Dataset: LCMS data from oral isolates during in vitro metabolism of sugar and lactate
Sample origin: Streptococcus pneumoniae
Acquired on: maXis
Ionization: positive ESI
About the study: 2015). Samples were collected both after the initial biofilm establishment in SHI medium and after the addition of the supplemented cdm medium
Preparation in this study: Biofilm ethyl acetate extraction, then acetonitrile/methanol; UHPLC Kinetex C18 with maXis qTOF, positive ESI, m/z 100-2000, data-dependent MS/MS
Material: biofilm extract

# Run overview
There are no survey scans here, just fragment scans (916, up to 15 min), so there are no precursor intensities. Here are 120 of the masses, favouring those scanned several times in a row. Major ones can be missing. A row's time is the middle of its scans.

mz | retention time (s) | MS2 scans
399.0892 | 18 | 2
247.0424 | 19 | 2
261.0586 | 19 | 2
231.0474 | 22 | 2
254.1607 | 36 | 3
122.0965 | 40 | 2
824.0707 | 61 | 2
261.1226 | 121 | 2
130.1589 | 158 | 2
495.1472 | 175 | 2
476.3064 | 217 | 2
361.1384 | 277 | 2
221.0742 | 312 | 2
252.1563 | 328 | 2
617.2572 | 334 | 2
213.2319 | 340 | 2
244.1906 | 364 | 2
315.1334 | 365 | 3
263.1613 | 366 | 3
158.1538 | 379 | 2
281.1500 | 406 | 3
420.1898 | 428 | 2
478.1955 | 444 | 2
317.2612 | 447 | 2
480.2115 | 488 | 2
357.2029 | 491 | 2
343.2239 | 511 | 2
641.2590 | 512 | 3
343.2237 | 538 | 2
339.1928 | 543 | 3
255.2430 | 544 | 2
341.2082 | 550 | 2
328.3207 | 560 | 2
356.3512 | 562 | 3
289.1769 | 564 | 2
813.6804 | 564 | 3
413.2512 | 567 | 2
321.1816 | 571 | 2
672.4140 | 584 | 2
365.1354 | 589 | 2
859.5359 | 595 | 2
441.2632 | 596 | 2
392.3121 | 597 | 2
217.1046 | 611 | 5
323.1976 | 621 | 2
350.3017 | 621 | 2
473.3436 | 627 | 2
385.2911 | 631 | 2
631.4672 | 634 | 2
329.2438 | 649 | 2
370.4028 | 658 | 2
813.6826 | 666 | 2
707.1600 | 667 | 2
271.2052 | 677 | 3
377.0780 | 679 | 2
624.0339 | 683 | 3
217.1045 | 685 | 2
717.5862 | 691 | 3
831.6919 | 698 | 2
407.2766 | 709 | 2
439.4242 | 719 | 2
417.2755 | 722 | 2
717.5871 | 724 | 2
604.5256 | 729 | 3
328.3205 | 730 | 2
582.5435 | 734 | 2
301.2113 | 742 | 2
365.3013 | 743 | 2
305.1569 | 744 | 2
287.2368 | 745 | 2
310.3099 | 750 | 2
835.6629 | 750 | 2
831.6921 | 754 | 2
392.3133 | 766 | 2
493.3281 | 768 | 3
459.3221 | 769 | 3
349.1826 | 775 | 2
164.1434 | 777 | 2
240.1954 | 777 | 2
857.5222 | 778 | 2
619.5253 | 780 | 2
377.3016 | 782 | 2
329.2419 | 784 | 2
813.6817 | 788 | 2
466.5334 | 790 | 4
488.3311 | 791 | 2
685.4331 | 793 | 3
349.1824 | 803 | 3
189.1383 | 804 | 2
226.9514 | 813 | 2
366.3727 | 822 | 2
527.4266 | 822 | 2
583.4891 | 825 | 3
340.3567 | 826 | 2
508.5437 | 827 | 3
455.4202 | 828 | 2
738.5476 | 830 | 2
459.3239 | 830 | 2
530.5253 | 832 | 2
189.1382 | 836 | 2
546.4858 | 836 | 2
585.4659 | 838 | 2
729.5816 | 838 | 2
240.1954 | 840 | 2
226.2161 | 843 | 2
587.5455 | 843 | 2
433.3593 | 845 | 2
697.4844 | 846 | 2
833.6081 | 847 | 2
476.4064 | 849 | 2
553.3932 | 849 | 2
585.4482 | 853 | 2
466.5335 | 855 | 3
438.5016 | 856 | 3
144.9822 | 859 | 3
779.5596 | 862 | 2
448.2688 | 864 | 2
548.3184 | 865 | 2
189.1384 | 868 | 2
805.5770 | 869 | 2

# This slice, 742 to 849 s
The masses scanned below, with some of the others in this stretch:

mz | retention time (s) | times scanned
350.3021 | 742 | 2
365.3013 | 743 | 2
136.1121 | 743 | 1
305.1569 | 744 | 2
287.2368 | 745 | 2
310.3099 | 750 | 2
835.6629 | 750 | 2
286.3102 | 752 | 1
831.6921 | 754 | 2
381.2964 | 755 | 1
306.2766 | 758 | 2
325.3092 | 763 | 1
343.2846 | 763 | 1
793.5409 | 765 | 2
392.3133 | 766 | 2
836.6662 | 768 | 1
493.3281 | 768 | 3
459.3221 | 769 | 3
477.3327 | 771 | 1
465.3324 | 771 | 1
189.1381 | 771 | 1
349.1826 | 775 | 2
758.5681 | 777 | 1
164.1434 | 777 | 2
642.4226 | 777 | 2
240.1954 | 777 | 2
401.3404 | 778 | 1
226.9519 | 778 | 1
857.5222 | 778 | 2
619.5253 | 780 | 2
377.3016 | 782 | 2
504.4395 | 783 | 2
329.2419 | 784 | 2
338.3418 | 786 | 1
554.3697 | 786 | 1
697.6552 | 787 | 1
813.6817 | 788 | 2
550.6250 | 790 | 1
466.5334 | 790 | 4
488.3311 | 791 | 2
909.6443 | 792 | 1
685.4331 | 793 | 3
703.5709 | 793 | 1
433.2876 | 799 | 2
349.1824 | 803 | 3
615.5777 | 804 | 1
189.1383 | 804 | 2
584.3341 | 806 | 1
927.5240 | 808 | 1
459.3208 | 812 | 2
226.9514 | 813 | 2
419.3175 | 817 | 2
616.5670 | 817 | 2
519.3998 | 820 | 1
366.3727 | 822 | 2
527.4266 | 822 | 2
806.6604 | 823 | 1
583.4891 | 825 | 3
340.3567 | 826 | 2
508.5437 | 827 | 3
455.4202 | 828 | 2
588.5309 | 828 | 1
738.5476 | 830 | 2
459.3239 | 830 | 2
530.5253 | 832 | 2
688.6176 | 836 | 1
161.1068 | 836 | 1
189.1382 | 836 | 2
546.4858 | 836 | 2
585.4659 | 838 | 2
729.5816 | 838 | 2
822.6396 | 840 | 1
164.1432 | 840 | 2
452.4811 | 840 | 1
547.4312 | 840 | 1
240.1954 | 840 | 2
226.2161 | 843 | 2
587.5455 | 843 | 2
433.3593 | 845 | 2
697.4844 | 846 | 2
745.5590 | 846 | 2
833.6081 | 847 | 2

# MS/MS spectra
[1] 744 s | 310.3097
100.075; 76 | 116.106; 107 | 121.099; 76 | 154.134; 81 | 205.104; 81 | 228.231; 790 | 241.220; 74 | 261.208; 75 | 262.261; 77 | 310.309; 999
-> Ion C20H40NO+, likely [M+H]+ of C20H39NO; structure open. A better scan would help confirm this.
Peaks:
m/z 100.075 C5H10NO+
m/z 116.106 C6H14NO+
m/z 228.231 C14H30NO+ loss of C6H10
m/z 310.309 C20H40NO+ (precursor)

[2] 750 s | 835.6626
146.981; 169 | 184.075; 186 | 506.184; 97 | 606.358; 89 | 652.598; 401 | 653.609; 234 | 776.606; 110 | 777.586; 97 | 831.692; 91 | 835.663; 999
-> Best ion formula, uncertain: C49H92N2O6P+. A better scan would help confirm this.

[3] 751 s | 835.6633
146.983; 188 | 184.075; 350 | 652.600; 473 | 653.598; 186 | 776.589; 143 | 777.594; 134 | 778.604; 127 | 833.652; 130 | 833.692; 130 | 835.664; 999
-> Best ion formula, uncertain: C47H93N2NaO6P+. A better scan would help confirm this.
Peaks:
m/z 776.589 C44H84NNaO6P+ loss of C3H9N
m/z 777.594 C43H83N2NaO6P+ loss of C4H10
m/z 778.604 C44H86NNaO6P+ loss of C3H7N
m/z 835.664 C47H93N2NaO6P+ (precursor)

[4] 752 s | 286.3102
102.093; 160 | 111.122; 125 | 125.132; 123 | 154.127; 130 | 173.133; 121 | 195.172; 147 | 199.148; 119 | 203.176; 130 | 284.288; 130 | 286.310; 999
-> Best ion formula, uncertain: C18H40NO+. A better scan would help confirm this.

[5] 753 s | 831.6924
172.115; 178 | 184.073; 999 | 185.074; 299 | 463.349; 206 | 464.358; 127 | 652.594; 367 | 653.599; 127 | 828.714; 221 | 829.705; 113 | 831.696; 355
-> Tentatively the lipid SM 42:1;O3 (C47H95N2O7P, [M+H]+). A better scan would help confirm this.

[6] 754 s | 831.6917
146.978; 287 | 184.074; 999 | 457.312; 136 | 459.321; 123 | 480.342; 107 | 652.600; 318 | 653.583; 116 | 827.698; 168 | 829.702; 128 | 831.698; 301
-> Best ion formula, uncertain: C47H96N2O7P+. A better scan would help confirm this.
Peaks:
m/z 480.342 C24H51NO6P+
m/z 831.698 C47H96N2O7P+ (precursor)

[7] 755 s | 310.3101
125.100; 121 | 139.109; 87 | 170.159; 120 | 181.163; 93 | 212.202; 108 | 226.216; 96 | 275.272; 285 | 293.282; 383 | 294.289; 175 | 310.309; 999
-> Tentatively the lipid FA 20:1 amide (C20H39NO, [M+H]+). A better scan would help confirm this.
Peaks:
m/z 212.202 C13H26NO+ loss of C7H14
m/z 226.216 C14H28NO+ loss of C6H12
m/z 275.272 C20H35+ loss of H2O + NH3
m/z 293.282 C20H37O+ loss of NH3
m/z 310.309 C20H40NO+ (precursor)

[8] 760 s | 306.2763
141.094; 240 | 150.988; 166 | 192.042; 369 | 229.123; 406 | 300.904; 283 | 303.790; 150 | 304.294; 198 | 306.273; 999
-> Best ion formula, uncertain: C18H37NNaO+. Another ion of the same compound would help confirm this.

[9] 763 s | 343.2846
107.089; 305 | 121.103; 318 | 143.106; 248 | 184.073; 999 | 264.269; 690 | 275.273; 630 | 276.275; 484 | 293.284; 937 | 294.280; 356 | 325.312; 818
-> No formula scored well. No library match.

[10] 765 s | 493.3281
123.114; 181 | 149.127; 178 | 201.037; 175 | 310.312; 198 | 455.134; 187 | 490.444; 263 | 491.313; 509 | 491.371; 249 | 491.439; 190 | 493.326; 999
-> No formula scored well. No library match.

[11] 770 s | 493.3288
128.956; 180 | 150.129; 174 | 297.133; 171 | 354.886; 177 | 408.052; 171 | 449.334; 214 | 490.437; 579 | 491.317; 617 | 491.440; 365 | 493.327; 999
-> Losses from the precursor: CO2 to 449.334. Small ions: 150.129 C10H16N+. No formula scored well. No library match.

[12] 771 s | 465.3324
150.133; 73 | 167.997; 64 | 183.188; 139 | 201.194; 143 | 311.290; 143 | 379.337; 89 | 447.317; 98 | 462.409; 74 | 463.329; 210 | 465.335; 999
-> Losses from the precursor: H2O to 447.317. No formula scored well. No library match.

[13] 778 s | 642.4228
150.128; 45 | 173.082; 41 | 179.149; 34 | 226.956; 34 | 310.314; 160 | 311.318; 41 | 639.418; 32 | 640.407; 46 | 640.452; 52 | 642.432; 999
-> Small ions: 150.128 C10H16N+. No formula scored well. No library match.

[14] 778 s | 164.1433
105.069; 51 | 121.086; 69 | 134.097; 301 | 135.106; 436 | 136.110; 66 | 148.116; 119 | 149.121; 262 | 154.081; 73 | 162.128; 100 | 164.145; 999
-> Ion formula C11H18N+; adduct and structure open. A better scan would help confirm this.

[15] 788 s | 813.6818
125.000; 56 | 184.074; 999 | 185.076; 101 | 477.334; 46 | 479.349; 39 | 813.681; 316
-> Ion C47H94N2O6P+, likely [M+H]+ of C47H93N2O6P; structure open. Likely class: Sphingolipids.
Peaks:
m/z 125.000 C2H6O4P+
m/z 477.334 C25H50O6P+
m/z 813.681 C47H94N2O6P+ (precursor)

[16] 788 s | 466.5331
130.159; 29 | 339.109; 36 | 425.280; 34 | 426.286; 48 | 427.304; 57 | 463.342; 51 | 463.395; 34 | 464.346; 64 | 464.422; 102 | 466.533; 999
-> Best ion formula, uncertain: C32H68N+. A better scan would help confirm this.

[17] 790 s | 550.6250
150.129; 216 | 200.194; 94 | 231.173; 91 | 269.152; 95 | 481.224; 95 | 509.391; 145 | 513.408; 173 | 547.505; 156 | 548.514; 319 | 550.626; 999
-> Small ions: 150.129 C10H16N+. No formula scored well. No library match.

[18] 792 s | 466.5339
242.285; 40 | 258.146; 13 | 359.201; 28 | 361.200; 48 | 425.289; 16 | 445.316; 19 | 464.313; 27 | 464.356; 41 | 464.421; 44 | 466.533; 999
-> Best ion formula, uncertain: C32H68N+. A better scan would help confirm this.

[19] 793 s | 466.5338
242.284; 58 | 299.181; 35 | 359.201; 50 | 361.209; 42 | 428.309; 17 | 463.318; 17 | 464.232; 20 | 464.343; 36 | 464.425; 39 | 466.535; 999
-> Best ion formula, uncertain: C32H68N+. A better scan would help confirm this.

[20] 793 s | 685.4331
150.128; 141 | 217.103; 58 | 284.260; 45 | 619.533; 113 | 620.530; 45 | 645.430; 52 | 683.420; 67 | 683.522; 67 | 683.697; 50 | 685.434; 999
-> Best ion formula, uncertain: C42H63NaO4P+. Another ion of the same compound would help confirm this.

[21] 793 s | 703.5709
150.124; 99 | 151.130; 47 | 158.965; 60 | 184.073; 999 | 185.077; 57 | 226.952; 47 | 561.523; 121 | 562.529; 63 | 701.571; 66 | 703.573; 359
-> Tentatively the lipid SM 34:1;O2 (C39H79N2O6P, [M+H]+).
Peaks:
m/z 562.529 C33H73NO3P+
m/z 703.573 C39H80N2O6P+ (precursor)

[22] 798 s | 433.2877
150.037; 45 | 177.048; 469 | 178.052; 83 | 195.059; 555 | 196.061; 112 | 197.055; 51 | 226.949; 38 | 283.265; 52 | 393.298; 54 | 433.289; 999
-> Ion C25H41N2O2S+, likely [M+H]+ of C25H40N2O2S; structure open. Likely class: Benzothiazoles.
Peaks:
m/z 150.037 C8H8NS+
m/z 177.048 C9H9N2S+
m/z 195.059 C9H11N2OS+
m/z 283.265 C18H35O2+
m/z 433.289 C25H41N2O2S+ (precursor)
Possible structures for C25H40N2O2S [M+H]+ (probability):
CCCCCCCCCCCCCCCC(=O)OCCNc1nc2ccccc2s1 (in silico), p=12%
something else, p=88%

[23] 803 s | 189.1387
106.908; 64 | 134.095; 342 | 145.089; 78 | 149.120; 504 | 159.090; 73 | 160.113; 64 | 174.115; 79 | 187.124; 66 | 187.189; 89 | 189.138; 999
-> Ion C12H17N2+, likely [M+H]+ of C12H16N2; structure open.
Peaks:
m/z 134.095 C9H12N+ loss of C3H5N
m/z 159.090 C10H11N2+ loss of C2H6
m/z 160.113 C11H14N+ loss of CH3N
m/z 189.138 C12H17N2+ (precursor)
Possible structures for C12H16N2 [M+H]+ (probability):
Ipidacrine, Nc1c2c(nc3c1CCC3)CCCC2, p=22%
something else, p=78%

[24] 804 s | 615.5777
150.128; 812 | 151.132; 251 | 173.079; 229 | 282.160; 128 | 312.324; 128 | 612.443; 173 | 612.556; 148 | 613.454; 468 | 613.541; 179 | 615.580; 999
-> Small ions: 150.128 C10H16N+. No formula scored well. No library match.

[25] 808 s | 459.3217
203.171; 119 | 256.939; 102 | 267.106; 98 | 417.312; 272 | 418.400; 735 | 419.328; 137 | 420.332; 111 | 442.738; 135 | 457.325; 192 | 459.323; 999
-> Losses from the precursor: C2H2O to 417.312. No formula scored well. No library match.

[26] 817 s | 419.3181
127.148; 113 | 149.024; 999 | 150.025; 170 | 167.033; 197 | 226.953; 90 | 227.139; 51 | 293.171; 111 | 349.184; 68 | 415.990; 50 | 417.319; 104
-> Ion C26H43O4+, likely [M+H]+ of C26H42O4; structure open. Likely class: Benzene and substituted derivatives.
Peaks:
m/z 127.148 C9H19+
m/z 149.024 C8H5O3+
m/z 167.033 C8H7O4+
m/z 293.171 C17H25O4+
Possible structures for C26H42O4 [M+H]+ (probability):
bis(4,6-dimethylheptan-2-yl) benzene-1,2-dicarboxylate, CC(C)CC(C)CC(C)OC(=O)c1ccccc1C(=O)OC(C)CC(C)CC(C)C, p=9%
Di(2,6-dimethyl-4-heptyl) phthalate, CC(C)CC(CC(C)C)OC(=O)c1ccccc1C(=O)OC(CC(C)C)CC(C)C, p=5%
bis(7-methyloctan-2-yl) benzene-1,2-dicarboxylate, CC(C)CCCCC(C)OC(=O)c1ccccc1C(=O)OC(C)CCCCC(C)C, p=4%
something else, p=82%

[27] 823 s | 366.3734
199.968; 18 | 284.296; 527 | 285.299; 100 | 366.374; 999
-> Likely N-cyclohexyloctadecanamide, CCCCCCCCCCCCCCCCCC(=O)NC1CCCCC1 or a close isomer (C24H47NO, [M+H]+).
Peaks:
m/z 284.296 C18H38NO+ loss of C6H10
m/z 366.374 C24H48NO+ (precursor)

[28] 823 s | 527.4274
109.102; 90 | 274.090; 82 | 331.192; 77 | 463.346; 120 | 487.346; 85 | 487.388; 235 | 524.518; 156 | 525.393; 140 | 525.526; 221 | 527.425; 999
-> Small ions: 109.102 C8H13+. No formula scored well. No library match.

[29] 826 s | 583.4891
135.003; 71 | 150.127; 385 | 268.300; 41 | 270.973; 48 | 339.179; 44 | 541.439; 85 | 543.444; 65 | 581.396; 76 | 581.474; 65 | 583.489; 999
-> Losses from the precursor: C3H6 to 541.439. No formula scored well. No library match.

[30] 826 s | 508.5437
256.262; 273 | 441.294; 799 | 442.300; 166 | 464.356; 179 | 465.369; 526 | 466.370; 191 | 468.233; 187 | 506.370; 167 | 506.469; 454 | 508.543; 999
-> Best ion formula, uncertain: C34H70NO+. A better scan would help confirm this. Much of the strong signal is not assigned to this ion.

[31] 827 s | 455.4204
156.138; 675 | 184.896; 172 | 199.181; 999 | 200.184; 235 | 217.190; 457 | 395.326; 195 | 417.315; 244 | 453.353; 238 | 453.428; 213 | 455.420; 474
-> Formula candidates: C27H55N2O3+ 0.20. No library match.

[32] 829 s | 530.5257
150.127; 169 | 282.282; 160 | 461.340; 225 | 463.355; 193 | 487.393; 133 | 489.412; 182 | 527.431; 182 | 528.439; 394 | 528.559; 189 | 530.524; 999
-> Best ion formula, uncertain: C34H69NNaO+. Another ion of the same compound would help confirm this.

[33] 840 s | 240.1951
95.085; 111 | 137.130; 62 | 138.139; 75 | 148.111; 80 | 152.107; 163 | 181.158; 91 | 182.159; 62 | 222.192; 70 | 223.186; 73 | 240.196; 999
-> Best ion formula, uncertain: C14H26NO2+. A better scan would help confirm this.
Peaks:
m/z 95.085 C7H11+
m/z 152.107 C9H14NO+ loss of C5H12O
m/z 181.158 C12H21O+ loss of C2H5NO
m/z 240.196 C14H26NO2+ (precursor)

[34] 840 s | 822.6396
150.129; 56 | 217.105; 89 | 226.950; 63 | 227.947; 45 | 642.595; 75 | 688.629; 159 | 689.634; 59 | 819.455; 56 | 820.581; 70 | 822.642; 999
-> Best ion formula, uncertain: C46H89NNaO9+. Another ion of the same compound would help confirm this.
Peaks:
m/z 150.129 C10H16N+
m/z 688.629 C44H82NO4+
m/z 822.642 C46H89NNaO9+ (precursor)

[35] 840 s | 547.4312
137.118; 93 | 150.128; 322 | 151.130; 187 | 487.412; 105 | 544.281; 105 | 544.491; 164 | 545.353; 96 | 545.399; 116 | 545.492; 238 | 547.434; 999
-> Small ions: 150.128 C10H16N+. No formula scored well. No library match.

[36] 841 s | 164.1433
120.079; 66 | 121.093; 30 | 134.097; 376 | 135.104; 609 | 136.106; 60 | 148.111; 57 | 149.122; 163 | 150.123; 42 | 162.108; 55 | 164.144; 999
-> Ion C11H18N+, likely [M+H]+ of C11H17N; structure open. Likely class: Pyridines and derivatives.
Peaks:
m/z 120.079 C8H10N+ loss of C3H8
m/z 134.097 C9H12N+ loss of C2H6
m/z 148.111 C10H14N+ loss of CH4
m/z 164.144 C11H18N+ (precursor)

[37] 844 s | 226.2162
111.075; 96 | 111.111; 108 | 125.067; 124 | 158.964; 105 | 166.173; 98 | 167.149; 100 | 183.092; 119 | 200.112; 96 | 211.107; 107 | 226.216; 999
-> Best ion formula, uncertain: C14H28NO+. A better scan would help confirm this.

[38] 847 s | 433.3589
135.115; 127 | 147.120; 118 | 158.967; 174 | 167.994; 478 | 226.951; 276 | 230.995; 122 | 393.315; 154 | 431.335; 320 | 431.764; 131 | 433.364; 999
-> No formula scored well. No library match.

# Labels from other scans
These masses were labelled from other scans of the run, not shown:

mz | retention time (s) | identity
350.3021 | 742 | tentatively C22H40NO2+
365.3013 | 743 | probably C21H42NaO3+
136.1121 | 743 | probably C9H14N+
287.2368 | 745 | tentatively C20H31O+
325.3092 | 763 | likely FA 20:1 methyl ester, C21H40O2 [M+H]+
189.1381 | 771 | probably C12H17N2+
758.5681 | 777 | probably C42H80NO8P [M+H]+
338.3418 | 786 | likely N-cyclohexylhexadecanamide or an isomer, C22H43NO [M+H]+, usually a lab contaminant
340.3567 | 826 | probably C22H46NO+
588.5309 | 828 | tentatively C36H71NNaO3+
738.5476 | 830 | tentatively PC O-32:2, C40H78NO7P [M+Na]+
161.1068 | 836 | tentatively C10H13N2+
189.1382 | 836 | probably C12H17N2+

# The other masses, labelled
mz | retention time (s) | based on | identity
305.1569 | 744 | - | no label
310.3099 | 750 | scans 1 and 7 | tentatively FA 20:1 amide, C20H39NO [M+H]+
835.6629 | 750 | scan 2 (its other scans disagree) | tentatively C49H92N2O6P+
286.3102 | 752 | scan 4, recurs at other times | tentatively C18H40NO+ (perhaps background, or a peak's tail)
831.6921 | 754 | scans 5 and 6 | tentatively SM 42:1;O3, C47H95N2O7P [M+H]+
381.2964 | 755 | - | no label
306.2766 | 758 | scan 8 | tentatively C18H37NNaO+
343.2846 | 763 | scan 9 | no label
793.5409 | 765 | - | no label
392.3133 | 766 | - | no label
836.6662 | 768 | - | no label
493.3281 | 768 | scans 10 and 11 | no label
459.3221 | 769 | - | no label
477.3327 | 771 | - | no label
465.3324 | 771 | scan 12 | no label
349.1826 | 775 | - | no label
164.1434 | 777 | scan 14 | probably C11H18N+
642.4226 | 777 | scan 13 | no label
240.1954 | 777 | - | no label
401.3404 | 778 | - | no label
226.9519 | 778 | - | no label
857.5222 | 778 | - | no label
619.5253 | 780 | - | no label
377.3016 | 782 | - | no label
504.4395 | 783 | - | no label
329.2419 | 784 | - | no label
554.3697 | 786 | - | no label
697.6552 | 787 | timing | probably [2M+Na]+ of the molecule that gives 338.3418 (likely N-cyclohexylhexadecanamide or an isomer), usually a lab contaminant
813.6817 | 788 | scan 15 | probably C47H93N2O6P [M+H]+
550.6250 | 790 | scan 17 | no label
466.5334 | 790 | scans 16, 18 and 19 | tentatively C32H68N+
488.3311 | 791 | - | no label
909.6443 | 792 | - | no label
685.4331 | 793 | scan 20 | tentatively C42H63NaO4P+
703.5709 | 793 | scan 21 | tentatively SM 34:1;O2, C39H79N2O6P [M+H]+
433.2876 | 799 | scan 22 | probably C25H40N2O2S [M+H]+
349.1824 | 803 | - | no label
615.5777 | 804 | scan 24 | no label
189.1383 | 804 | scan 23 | probably C12H16N2 [M+H]+
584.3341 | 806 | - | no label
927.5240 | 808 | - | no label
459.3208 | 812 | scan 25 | no label
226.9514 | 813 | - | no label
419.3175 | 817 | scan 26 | probably C26H42O4 [M+H]+
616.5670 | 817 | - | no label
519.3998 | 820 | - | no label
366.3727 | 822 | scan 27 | likely N-cyclohexyloctadecanamide or an isomer, C24H47NO [M+H]+, usually a lab contaminant
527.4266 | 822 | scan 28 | no label
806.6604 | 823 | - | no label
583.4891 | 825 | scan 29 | no label
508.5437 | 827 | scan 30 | tentatively C34H70NO+ (the spectrum may be mixed)
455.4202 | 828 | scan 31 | no label
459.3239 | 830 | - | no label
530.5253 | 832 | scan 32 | tentatively C34H69NNaO+
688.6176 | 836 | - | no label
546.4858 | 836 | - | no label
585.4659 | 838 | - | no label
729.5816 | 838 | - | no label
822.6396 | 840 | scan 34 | tentatively C46H89NNaO9+
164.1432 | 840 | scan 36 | probably C11H17N [M+H]+
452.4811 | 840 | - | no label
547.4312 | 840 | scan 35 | no label
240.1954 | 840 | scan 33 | tentatively C14H26NO2+
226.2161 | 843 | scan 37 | tentatively C14H28NO+
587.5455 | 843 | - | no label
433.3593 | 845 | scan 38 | no label
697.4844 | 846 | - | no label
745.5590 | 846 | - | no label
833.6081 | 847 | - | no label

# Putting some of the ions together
- At 786 s, 2 masses probably come from one molecule, likely N-cyclohexylhexadecanamide or an isomer (C22H43NO), usually a lab contaminant: 338.3418 [M+H]+ and 697.6552 [2M+Na]+.